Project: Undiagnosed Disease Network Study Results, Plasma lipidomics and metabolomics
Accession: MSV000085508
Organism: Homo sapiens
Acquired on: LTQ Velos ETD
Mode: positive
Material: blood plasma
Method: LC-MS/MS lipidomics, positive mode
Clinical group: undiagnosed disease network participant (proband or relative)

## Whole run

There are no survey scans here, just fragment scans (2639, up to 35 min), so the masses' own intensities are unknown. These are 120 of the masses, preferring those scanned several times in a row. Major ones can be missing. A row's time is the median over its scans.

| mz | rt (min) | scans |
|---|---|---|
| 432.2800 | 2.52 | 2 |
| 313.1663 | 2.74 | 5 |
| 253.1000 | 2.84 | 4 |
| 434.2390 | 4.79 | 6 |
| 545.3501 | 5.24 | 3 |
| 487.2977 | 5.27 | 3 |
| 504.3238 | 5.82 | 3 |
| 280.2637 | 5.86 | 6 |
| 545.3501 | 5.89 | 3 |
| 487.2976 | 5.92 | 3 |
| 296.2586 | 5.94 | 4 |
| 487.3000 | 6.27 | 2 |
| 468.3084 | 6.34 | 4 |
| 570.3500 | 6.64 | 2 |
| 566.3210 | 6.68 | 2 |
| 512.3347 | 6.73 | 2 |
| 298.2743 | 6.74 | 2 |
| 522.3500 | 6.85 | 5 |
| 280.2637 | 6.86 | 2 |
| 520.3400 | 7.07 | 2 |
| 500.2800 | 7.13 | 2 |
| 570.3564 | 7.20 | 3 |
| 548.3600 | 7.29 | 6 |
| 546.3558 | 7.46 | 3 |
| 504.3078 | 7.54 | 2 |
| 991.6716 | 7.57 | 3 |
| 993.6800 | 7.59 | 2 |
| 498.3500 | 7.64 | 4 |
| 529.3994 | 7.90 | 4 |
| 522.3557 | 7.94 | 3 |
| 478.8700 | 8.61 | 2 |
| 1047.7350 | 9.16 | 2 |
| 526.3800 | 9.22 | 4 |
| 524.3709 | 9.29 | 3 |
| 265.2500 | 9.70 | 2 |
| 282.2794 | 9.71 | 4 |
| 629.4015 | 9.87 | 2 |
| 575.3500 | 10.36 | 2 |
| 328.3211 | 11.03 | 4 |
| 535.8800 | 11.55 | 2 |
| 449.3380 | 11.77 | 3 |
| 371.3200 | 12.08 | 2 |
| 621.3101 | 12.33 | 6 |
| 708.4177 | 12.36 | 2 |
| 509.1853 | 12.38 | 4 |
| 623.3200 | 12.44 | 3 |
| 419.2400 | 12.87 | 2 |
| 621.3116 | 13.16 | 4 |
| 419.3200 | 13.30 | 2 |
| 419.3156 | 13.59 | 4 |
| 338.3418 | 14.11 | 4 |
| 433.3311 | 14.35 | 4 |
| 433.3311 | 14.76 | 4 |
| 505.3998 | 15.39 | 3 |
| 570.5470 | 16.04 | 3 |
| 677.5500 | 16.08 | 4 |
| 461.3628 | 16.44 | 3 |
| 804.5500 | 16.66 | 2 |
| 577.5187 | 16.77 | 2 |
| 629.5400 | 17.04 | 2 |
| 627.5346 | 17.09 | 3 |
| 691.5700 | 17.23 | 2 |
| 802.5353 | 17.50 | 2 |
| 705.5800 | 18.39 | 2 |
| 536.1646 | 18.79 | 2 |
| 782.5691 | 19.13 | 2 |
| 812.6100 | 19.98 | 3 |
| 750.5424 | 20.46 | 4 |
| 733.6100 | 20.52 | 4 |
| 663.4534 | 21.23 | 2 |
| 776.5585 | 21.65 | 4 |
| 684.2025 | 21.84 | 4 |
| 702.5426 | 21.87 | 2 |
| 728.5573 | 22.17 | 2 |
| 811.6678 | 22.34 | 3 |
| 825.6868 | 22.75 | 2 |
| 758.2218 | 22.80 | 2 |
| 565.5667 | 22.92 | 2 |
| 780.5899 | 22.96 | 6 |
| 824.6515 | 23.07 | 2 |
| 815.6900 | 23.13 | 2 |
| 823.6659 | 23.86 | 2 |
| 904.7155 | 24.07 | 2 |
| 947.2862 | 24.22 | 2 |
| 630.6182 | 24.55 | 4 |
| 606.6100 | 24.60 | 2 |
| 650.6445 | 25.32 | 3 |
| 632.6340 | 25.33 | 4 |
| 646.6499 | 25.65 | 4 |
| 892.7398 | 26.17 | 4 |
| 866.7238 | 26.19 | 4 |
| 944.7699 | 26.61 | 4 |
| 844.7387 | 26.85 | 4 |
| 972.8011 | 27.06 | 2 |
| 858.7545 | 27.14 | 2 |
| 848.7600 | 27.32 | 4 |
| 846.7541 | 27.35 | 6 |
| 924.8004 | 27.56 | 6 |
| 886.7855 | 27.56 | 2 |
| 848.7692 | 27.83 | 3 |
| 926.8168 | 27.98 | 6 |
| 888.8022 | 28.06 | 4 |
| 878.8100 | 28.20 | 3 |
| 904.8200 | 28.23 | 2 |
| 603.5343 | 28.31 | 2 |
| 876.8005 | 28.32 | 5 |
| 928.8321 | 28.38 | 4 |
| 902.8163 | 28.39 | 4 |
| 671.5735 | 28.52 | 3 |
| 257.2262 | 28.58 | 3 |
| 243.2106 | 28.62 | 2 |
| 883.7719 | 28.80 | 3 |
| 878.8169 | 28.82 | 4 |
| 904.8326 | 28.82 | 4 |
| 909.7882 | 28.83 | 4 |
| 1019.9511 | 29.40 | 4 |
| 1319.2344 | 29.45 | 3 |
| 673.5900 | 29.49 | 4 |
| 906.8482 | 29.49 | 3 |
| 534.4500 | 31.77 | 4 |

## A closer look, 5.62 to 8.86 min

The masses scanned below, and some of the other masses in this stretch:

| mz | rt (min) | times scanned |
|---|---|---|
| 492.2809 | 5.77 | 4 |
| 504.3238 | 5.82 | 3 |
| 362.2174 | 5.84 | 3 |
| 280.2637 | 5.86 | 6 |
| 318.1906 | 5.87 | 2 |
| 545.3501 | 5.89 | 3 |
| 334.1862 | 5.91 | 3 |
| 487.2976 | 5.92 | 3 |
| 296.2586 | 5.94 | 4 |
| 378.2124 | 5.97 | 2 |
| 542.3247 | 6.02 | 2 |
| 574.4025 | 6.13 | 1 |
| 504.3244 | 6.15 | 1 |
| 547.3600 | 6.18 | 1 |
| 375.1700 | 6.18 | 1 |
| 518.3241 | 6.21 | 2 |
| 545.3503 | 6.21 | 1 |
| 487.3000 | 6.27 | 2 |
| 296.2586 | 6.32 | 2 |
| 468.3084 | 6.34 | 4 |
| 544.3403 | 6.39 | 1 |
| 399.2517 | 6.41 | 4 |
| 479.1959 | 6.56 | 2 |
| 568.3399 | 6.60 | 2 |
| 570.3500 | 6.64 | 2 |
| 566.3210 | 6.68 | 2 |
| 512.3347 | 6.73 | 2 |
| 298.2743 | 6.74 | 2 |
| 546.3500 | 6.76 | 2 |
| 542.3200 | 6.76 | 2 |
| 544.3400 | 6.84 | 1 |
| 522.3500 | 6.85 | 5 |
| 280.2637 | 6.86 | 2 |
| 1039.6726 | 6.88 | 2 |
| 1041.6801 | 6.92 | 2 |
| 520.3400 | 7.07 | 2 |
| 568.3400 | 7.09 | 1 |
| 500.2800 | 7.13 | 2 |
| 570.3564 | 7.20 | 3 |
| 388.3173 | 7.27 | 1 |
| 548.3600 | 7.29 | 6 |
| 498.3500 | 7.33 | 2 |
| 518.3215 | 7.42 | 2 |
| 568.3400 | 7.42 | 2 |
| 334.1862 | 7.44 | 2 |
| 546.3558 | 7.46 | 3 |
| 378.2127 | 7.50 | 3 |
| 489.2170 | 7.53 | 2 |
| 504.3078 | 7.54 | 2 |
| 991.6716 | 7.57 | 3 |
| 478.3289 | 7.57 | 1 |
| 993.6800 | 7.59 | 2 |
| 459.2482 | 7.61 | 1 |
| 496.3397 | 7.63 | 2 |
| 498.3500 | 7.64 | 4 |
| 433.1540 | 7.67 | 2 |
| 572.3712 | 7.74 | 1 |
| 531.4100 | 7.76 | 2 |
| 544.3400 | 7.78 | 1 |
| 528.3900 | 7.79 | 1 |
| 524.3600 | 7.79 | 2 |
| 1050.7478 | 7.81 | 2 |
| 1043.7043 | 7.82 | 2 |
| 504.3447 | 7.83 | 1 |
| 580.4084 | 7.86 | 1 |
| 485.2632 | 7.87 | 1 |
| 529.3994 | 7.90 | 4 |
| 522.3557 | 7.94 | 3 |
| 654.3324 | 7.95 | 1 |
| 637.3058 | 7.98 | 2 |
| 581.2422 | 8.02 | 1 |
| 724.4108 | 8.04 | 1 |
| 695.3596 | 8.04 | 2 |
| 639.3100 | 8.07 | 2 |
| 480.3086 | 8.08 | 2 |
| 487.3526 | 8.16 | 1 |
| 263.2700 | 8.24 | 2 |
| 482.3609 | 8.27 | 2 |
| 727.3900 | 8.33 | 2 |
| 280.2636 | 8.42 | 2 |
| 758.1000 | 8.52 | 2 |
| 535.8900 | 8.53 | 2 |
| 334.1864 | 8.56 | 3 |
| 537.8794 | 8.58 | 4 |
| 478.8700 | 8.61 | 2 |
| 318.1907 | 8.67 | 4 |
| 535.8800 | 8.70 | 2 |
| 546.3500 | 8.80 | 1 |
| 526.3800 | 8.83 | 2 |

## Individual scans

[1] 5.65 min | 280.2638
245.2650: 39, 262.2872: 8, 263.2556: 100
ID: Composition C18H34NO+; not identified further. A better scan would help confirm this. Some main peaks are unassigned, so the spectrum may be mixed.

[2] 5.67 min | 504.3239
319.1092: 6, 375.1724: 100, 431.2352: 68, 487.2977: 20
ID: Best ion formula, uncertain: C29H47NO4P+. Estimated probability 0.59.
Candidates for C29H43O4P [M+NH4]+, with the chance of each: CC(C)(C)c1cc2c(c(C(C)(C)C)c1)OP(=O)(O)Oc1c(cc(C(C)(C)C)cc1C(C)(C)C)C2 (0.47) | none of these (0.53)
Assigned peaks: 319.1092 C17H20O4P+ | 375.1724 C21H28O4P+ | 431.2352 C25H36O4P+ | 487.2977 C29H44O4P+

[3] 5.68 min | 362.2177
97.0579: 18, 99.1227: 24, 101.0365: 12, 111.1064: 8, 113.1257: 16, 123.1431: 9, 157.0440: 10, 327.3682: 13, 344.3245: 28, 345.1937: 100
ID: Composition C17H32NO7+; not identified further. A better scan would help confirm this.

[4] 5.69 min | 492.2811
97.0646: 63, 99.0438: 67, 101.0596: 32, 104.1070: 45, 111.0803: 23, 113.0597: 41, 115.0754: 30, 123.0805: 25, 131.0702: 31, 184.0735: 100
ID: Small ions: 131.0702 C6H11O3+, 123.0805 C8H11O+, 115.0754 C6H11O2+, 113.0597 C6H9O2+, 111.0803 C7H11O+, 104.1070 C5H14NO+, 101.0596 C5H9O2+, 97.0646 C6H9O+. Commonly read as 104.1070 (choline), though other structures fit.

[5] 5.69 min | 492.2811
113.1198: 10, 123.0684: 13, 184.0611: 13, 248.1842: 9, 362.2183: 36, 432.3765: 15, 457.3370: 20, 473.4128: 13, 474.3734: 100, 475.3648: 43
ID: Best ion formula, uncertain: C23H42NO10+. A better scan would help confirm this.

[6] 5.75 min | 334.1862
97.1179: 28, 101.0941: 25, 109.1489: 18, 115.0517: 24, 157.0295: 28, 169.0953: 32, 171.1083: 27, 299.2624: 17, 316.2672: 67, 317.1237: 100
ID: Best ion formula, uncertain: C15H28NO7+. A better scan would help confirm this.

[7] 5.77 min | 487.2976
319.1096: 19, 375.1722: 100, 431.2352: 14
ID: Tentatively CC(C)(C)c1cc2c(c(C(C)(C)C)c1)OP(=O)(O)Oc1c(cc(C(C)(C)C)cc1C(C)(C)C)C2 (C29H43O4P, [M+H]+). Estimated probability 0.54. Class: Organic phosphoric acids and derivatives.
Candidates for C29H43O4P [M+H]+, with the chance of each: CC(C)(C)c1cc2c(c(C(C)(C)C)c1)OP(=O)(O)Oc1c(cc(C(C)(C)C)cc1C(C)(C)C)C2 (0.54) | CC(C)(C)c1ccc2c(C(C)(C)C)c1Cc1c(C(C)(C)C)ccc(c1C(C)(C)C)OP(=O)(O)O2 (0.04) | COP1(=O)Oc2c(cc(C(C)(C)C)cc2C(C)(C)C)-c2cc(C(C)(C)C)cc(C(C)(C)C)c2O1 (0.04) | CC(C)(C)c1cc2c(c(C(C)(C)C)c1)Cc1c(cc(C(C)(C)C)cc1C(C)(C)C)OP(=O)(O)O2 (0.04) | none of these (0.34)
Assigned peaks: 319.1096 C17H20O4P+ | 375.1722 C21H28O4P+ | 431.2352 C25H36O4P+

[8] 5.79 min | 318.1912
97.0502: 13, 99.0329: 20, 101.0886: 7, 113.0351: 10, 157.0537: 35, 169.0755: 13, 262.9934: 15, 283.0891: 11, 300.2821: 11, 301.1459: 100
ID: Composition C15H28NO6+; not identified further. A better scan would help confirm this.

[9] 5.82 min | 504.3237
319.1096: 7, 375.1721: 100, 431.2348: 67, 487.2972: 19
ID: Best ion formula, uncertain: C29H47NO4P+. Estimated probability 0.59.
Candidates for C29H43O4P [M+NH4]+, with the chance of each: CC(C)(C)c1cc2c(c(C(C)(C)C)c1)OP(=O)(O)Oc1c(cc(C(C)(C)C)cc1C(C)(C)C)C2 (0.47) | none of these (0.53)
Assigned peaks: 319.1096 C17H20O4P+ | 375.1721 C21H28O4P+ | 431.2348 C25H36O4P+ | 487.2972 C29H44O4P+

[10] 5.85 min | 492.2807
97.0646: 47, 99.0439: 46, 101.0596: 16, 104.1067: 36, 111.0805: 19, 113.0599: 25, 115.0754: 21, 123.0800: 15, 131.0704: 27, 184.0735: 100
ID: Small ions: 131.0704 C6H11O3+, 115.0754 C6H11O2+, 113.0599 C6H9O2+, 111.0805 C7H11O+, 104.1067 C5H14NO+, 101.0596 C5H9O2+, 99.0439 C5H7O2+, 97.0646 C6H9O+. Commonly read as 104.1067 (choline), though other structures fit.

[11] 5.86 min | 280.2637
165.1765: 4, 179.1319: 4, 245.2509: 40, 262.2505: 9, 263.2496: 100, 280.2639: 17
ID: Composition C18H34NO+; not identified further. A better scan would help confirm this. Some main peaks are unassigned, so the spectrum may be mixed.

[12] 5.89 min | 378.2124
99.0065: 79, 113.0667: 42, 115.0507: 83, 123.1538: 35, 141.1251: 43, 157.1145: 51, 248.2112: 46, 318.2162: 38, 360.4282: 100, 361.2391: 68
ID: Small ions: 115.0507 C4H7N2O2+.

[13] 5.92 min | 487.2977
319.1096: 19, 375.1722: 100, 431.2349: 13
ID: Tentatively CC(C)(C)c1cc2c(c(C(C)(C)C)c1)OP(=O)(O)Oc1c(cc(C(C)(C)C)cc1C(C)(C)C)C2 (C29H43O4P, [M+H]+). Estimated probability 0.54. Class: Organic phosphoric acids and derivatives.
Candidates for C29H43O4P [M+H]+, with the chance of each: CC(C)(C)c1cc2c(c(C(C)(C)C)c1)OP(=O)(O)Oc1c(cc(C(C)(C)C)cc1C(C)(C)C)C2 (0.54) | CC(C)(C)c1ccc2c(C(C)(C)C)c1Cc1c(C(C)(C)C)ccc(c1C(C)(C)C)OP(=O)(O)O2 (0.04) | COP1(=O)Oc2c(cc(C(C)(C)C)cc2C(C)(C)C)-c2cc(C(C)(C)C)cc(C(C)(C)C)c2O1 (0.04) | CC(C)(C)c1cc2c(c(C(C)(C)C)c1)Cc1c(cc(C(C)(C)C)cc1C(C)(C)C)OP(=O)(O)O2 (0.04) | none of these (0.34)
Assigned peaks: 319.1096 C17H20O4P+ | 375.1722 C21H28O4P+ | 431.2349 C25H36O4P+

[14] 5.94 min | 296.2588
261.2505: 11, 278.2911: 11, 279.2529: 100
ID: Best ion formula, uncertain: C18H34NO2+. A better scan would help confirm this.

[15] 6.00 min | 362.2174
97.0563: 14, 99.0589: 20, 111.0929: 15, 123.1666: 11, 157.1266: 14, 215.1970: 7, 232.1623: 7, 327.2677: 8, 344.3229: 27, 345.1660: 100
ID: Composition C17H32NO7+; not identified further. A better scan would help confirm this. Some main peaks are unassigned, so the spectrum may be mixed.

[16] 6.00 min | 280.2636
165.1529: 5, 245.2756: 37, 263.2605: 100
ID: A weak lead: FA 18:2 amide, C18H33NO, [M+H]+. A better scan would help confirm this. Estimated probability 0.68.

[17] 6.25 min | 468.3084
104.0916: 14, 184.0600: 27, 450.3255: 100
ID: Best ion formula, uncertain: C22H47NO7P+. Some main peaks are unassigned, so the spectrum may be mixed.

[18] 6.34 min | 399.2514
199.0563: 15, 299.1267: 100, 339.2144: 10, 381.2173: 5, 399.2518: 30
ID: Tentatively Tri(butoxyethyl)phosphate, CCCCOCCOP(=O)(OCCOCCCC)OCCOCCCC (C18H39O7P, [M+H]+). Estimated probability 0.54. Class: Organic phosphoric acids and derivatives. A better scan would help confirm this.
Candidates for C18H39O7P [M+H]+, with the chance of each: Tri(butoxyethyl)phosphate, CCCCOCCOP(=O)(OCCOCCCC)OCCOCCCC (0.64) | tris[1-(2-methylpropoxy)ethyl] phosphate, CC(C)COC(C)OP(=O)(OC(C)OCC(C)C)OC(C)OCC(C)C (0.10) | none of these (0.26)
Assigned peaks: 299.1267 C11H24O7P+ | 399.2518 C18H40O7P+ precursor

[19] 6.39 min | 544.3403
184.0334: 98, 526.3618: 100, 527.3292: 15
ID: Best ion formula, uncertain: C28H51NO7P+. A better scan would help confirm this. Some main peaks are unassigned, so the spectrum may be mixed.

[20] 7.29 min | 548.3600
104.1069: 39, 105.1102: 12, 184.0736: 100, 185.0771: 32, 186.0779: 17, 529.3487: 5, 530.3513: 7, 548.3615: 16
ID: Best ion formula, uncertain: C28H53NO7P+. The selected precursor is its M+2 isotope peak. Estimated probability 0.51.

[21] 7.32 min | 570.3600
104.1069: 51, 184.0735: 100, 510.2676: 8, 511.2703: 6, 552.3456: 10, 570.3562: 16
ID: Small ions: 104.1069 C5H14NO+. Commonly read as 104.1069 (choline), though other structures fit. Ranked ion formulas (unconfirmed): C37H48NO4+ 0.42.

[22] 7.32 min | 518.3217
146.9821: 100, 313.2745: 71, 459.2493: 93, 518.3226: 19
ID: A weak lead: LPC 16:0, C24H50NO7P, [M+Na]+. Estimated probability 0.64.
Assigned peaks: 146.9821 C2H5NaO4P+ | 313.2745 C19H37O3+ | 459.2493 C21H41NaO7P+ | 518.3226 C24H50NNaO7P+ precursor

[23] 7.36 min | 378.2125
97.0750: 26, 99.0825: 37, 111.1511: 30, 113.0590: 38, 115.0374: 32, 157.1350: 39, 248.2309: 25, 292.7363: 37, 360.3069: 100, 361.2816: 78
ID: Not annotated.

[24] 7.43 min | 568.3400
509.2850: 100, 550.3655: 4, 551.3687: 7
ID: Composition C28H52NNaO7P+; not identified further. A better scan would help confirm this.

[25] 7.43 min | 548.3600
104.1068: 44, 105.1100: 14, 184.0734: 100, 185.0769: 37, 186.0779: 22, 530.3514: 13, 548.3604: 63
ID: Neutral losses: H2O to 530.3514. Small ions: 104.1068 C5H14NO+. Commonly read as 104.1068 (choline), though other structures fit.

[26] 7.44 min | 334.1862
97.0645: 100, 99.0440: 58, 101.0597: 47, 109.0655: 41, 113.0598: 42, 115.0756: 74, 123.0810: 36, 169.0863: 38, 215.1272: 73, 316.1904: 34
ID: Ion C15H28NO7+, likely [M+NH4]+ of C15H24O7; structure open. A better scan would help confirm this. Estimated probability 0.75.
Assigned peaks: 97.0645 C6H9O+ | 99.0440 C5H7O2+ | 101.0597 C5H9O2+ | 109.0655 C7H9O+ | 113.0598 C6H9O2+ | 115.0756 C6H11O2+ | 123.0810 C8H11O+ | 169.0863 C9H13O3+ | 215.1272 C11H19O4+

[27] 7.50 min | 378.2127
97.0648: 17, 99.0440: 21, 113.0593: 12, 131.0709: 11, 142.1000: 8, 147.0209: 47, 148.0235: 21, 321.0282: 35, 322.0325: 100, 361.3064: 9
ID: Small ions: 131.0709 C6H11O3+, 99.0440 C5H7O2+, 97.0648 C6H9O+.

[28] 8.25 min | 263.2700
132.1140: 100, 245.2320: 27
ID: Best ion formula, uncertain: C14H35N2O2+. A better scan would help confirm this. Estimated probability 0.73.

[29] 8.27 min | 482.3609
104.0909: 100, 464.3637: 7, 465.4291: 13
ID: Composition C24H53NO6P+; not identified further. A better scan would help confirm this.

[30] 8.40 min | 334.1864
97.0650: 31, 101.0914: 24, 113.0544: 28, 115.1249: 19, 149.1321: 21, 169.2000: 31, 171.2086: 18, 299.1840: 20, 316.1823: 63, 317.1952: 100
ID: Small ions: 97.0650 C6H9O+.

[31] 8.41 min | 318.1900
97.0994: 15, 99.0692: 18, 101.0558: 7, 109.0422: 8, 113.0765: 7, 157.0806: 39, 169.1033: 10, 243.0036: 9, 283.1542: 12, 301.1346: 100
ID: Best ion formula, uncertain: C15H28NO6+. A better scan would help confirm this. Some main peaks are unassigned, so the spectrum may be mixed.

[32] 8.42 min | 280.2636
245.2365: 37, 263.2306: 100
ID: Composition C18H34NO+; not identified further. A better scan would help confirm this. Some main peaks are unassigned, so the spectrum may be mixed.

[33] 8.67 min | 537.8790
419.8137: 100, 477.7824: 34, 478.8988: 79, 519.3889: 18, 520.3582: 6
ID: Reads as inorganic or metal-containing ion. A better scan would help confirm this. Estimated probability 0.78.

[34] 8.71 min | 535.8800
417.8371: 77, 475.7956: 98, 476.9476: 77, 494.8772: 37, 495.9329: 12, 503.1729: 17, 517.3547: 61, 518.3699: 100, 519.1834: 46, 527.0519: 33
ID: Reads as inorganic or metal-containing ion. A better scan would help confirm this. Estimated probability 0.78.

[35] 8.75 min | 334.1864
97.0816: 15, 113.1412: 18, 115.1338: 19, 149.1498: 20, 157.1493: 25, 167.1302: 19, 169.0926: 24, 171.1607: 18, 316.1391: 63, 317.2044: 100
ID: Composition C15H28NO7+; not identified further. A better scan would help confirm this.

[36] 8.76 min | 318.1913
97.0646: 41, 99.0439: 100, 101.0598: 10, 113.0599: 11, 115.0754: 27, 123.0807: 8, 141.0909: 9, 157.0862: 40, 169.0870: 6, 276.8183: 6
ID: Ion C15H28NO6+, likely [M+NH4]+ of C15H24O6; structure open. Estimated probability 0.87.
Candidates for C15H24O6 [M+NH4]+, with the chance of each: CC=COC1C(C2COC(C)(C)O2)OC2OC(C)(C)OC21 (0.11) | none of these (0.89)
Assigned peaks: 97.0646 C6H9O+ | 99.0439 C5H7O2+ | 101.0598 C5H9O2+ | 113.0599 C6H9O2+ | 115.0754 C6H11O2+ | 123.0807 C8H11O+ | 141.0909 C8H13O2+ | 157.0862 C8H13O3+ | 169.0870 C9H13O3+

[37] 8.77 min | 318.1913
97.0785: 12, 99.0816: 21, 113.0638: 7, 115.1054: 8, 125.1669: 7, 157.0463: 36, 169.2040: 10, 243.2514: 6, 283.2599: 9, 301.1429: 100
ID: Composition C15H28NO6+; not identified further. A better scan would help confirm this. Some main peaks are unassigned, so the spectrum may be mixed.

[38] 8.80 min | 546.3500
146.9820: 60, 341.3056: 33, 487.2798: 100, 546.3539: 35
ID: Probably LPC 18:0, C26H54NO7P, as [M+Na]+. Estimated probability 0.74.
Assigned peaks: 146.9820 C2H5NaO4P+ | 341.3056 C21H41O3+ | 487.2798 C23H45NaO7P+ | 546.3539 C26H54NNaO7P+ precursor

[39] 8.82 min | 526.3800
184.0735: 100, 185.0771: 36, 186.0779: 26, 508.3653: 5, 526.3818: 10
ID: Best ion formula, uncertain: C26H55NO7P+. The selected precursor is its M+2 isotope peak. Estimated probability 0.74.

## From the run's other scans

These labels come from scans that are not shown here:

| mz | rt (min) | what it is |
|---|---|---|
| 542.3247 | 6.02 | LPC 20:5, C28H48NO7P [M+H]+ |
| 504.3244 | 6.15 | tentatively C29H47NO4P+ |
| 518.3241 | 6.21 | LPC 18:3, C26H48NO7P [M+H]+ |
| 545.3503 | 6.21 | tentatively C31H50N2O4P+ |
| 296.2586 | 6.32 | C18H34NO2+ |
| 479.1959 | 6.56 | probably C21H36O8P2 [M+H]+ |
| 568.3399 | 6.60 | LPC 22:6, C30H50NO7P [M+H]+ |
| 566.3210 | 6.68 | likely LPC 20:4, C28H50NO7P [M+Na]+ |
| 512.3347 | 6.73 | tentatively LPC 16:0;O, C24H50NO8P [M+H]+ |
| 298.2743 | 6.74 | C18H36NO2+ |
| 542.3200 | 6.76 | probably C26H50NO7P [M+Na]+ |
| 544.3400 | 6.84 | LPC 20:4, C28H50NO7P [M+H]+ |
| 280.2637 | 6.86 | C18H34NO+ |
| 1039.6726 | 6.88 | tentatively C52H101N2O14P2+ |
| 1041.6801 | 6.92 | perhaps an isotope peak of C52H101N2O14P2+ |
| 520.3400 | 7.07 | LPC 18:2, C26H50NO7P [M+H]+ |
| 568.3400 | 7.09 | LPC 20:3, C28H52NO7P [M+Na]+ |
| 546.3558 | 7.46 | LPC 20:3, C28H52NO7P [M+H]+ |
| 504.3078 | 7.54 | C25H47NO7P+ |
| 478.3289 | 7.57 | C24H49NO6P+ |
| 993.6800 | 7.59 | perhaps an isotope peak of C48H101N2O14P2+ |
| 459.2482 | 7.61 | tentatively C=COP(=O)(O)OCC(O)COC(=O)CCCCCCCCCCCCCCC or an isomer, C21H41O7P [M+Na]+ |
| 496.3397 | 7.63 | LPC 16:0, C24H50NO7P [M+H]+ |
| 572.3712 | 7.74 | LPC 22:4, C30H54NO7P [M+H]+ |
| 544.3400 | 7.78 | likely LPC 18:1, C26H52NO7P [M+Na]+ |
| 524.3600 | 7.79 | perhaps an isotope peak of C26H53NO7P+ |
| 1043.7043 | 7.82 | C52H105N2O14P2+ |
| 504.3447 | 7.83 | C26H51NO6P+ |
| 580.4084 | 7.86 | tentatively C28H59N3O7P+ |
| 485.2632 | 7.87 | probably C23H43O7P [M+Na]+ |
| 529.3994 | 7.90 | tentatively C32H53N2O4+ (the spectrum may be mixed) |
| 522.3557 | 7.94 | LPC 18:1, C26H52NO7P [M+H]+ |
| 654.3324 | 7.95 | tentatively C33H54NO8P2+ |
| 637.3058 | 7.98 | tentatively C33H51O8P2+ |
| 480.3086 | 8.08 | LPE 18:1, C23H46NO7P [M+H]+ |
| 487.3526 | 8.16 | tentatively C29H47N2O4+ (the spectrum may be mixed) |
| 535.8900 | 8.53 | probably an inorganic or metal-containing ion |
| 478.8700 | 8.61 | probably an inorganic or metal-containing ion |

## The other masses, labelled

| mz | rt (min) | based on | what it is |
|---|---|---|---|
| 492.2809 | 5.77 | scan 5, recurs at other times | tentatively C23H42NO10+ (perhaps background, or a peak's tail) |
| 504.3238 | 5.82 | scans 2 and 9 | tentatively C29H47NO4P+ |
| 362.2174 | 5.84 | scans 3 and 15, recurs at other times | probably C17H32NO7+ (perhaps background, or a peak's tail) |
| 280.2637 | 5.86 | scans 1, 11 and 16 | tentatively FA 18:2 amide, C18H33NO [M+H]+ |
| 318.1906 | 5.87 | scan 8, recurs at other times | probably C15H28NO6+ (perhaps background, or a peak's tail) |
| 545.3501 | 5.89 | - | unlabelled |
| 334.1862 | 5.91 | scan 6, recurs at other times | tentatively C15H28NO7+ (perhaps background, or a peak's tail) |
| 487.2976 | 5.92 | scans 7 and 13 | tentatively CC(C)(C)c1cc2c(c(C(C)(C)C)c1)OP(=O)(O)Oc1c(cc(C(C)(C)C)cc1C(C)(C)C)C2, C29H43O4P [M+H]+, usually a lab contaminant |
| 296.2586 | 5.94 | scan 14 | tentatively C18H34NO2+ |
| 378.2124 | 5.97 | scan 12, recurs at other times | unlabelled (perhaps background, or a peak's tail) |
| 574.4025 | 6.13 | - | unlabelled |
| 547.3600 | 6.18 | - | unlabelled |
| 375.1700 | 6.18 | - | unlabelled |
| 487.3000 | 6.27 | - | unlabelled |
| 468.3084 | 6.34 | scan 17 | tentatively C22H47NO7P+ (the spectrum may be mixed) |
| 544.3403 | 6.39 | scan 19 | tentatively C28H51NO7P+ (the spectrum may be mixed) |
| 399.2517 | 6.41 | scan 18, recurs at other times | tentatively Tri(butoxyethyl)phosphate, C18H39O7P [M+H]+, usually a lab contaminant (perhaps background, or a peak's tail) |
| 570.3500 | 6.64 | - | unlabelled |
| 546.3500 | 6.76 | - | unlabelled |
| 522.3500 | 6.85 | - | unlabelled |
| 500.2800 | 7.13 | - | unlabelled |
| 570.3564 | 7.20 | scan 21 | unlabelled |
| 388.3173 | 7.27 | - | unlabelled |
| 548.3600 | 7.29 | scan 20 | perhaps an isotope peak of C28H53NO7P+ |
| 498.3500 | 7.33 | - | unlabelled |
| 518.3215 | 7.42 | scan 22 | tentatively LPC 16:0, C24H50NO7P [M+Na]+ |
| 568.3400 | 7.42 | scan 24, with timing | probably [M+Na]+ of the molecule that gives 546.3558 (LPC 20:3) |
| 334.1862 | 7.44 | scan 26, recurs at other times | probably C15H24O7 [M+NH4]+ (perhaps background, or a peak's tail) |
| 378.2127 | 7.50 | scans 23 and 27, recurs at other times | unlabelled (perhaps background, or a peak's tail) |
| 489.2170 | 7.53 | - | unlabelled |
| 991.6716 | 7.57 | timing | probably [2M+H]+ of the molecule that gives 496.3397 (LPC 16:0) |
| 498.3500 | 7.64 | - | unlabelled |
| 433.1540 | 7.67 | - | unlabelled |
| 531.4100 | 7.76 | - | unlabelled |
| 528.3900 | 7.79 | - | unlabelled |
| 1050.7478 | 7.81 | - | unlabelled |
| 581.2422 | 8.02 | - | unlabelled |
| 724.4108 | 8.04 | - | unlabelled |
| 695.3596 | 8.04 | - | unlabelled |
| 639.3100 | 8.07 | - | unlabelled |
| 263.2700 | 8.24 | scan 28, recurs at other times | tentatively C14H35N2O2+ (perhaps background, or a peak's tail) |
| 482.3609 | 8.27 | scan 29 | probably C24H53NO6P+ |
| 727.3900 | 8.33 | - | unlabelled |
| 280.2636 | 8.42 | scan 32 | probably C18H34NO+ (the spectrum may be mixed) |
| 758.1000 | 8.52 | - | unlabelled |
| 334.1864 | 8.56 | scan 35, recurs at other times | probably C15H28NO7+ (perhaps background, or a peak's tail) |
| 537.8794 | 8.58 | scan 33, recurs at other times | probably an inorganic or metal-containing ion (perhaps background, or a peak's tail) |
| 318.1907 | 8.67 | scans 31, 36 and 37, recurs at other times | probably C15H24O6 [M+NH4]+ (perhaps background, or a peak's tail) |
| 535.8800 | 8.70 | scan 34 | probably an inorganic or metal-containing ion |
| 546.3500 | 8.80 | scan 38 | likely LPC 18:0, C26H54NO7P [M+Na]+ |
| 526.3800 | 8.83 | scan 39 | perhaps an isotope peak of C26H55NO7P+ |

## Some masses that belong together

- At 7.46 min, 2 masses probably come from one molecule, LPC 20:3 (C28H52NO7P): 546.3558 [M+H]+ and 568.3400 [M+Na]+.
- At 7.63 min, 2 masses probably come from one molecule, LPC 16:0 (C24H50NO7P): 496.3397 [M+H]+ and 991.6716 [2M+H]+.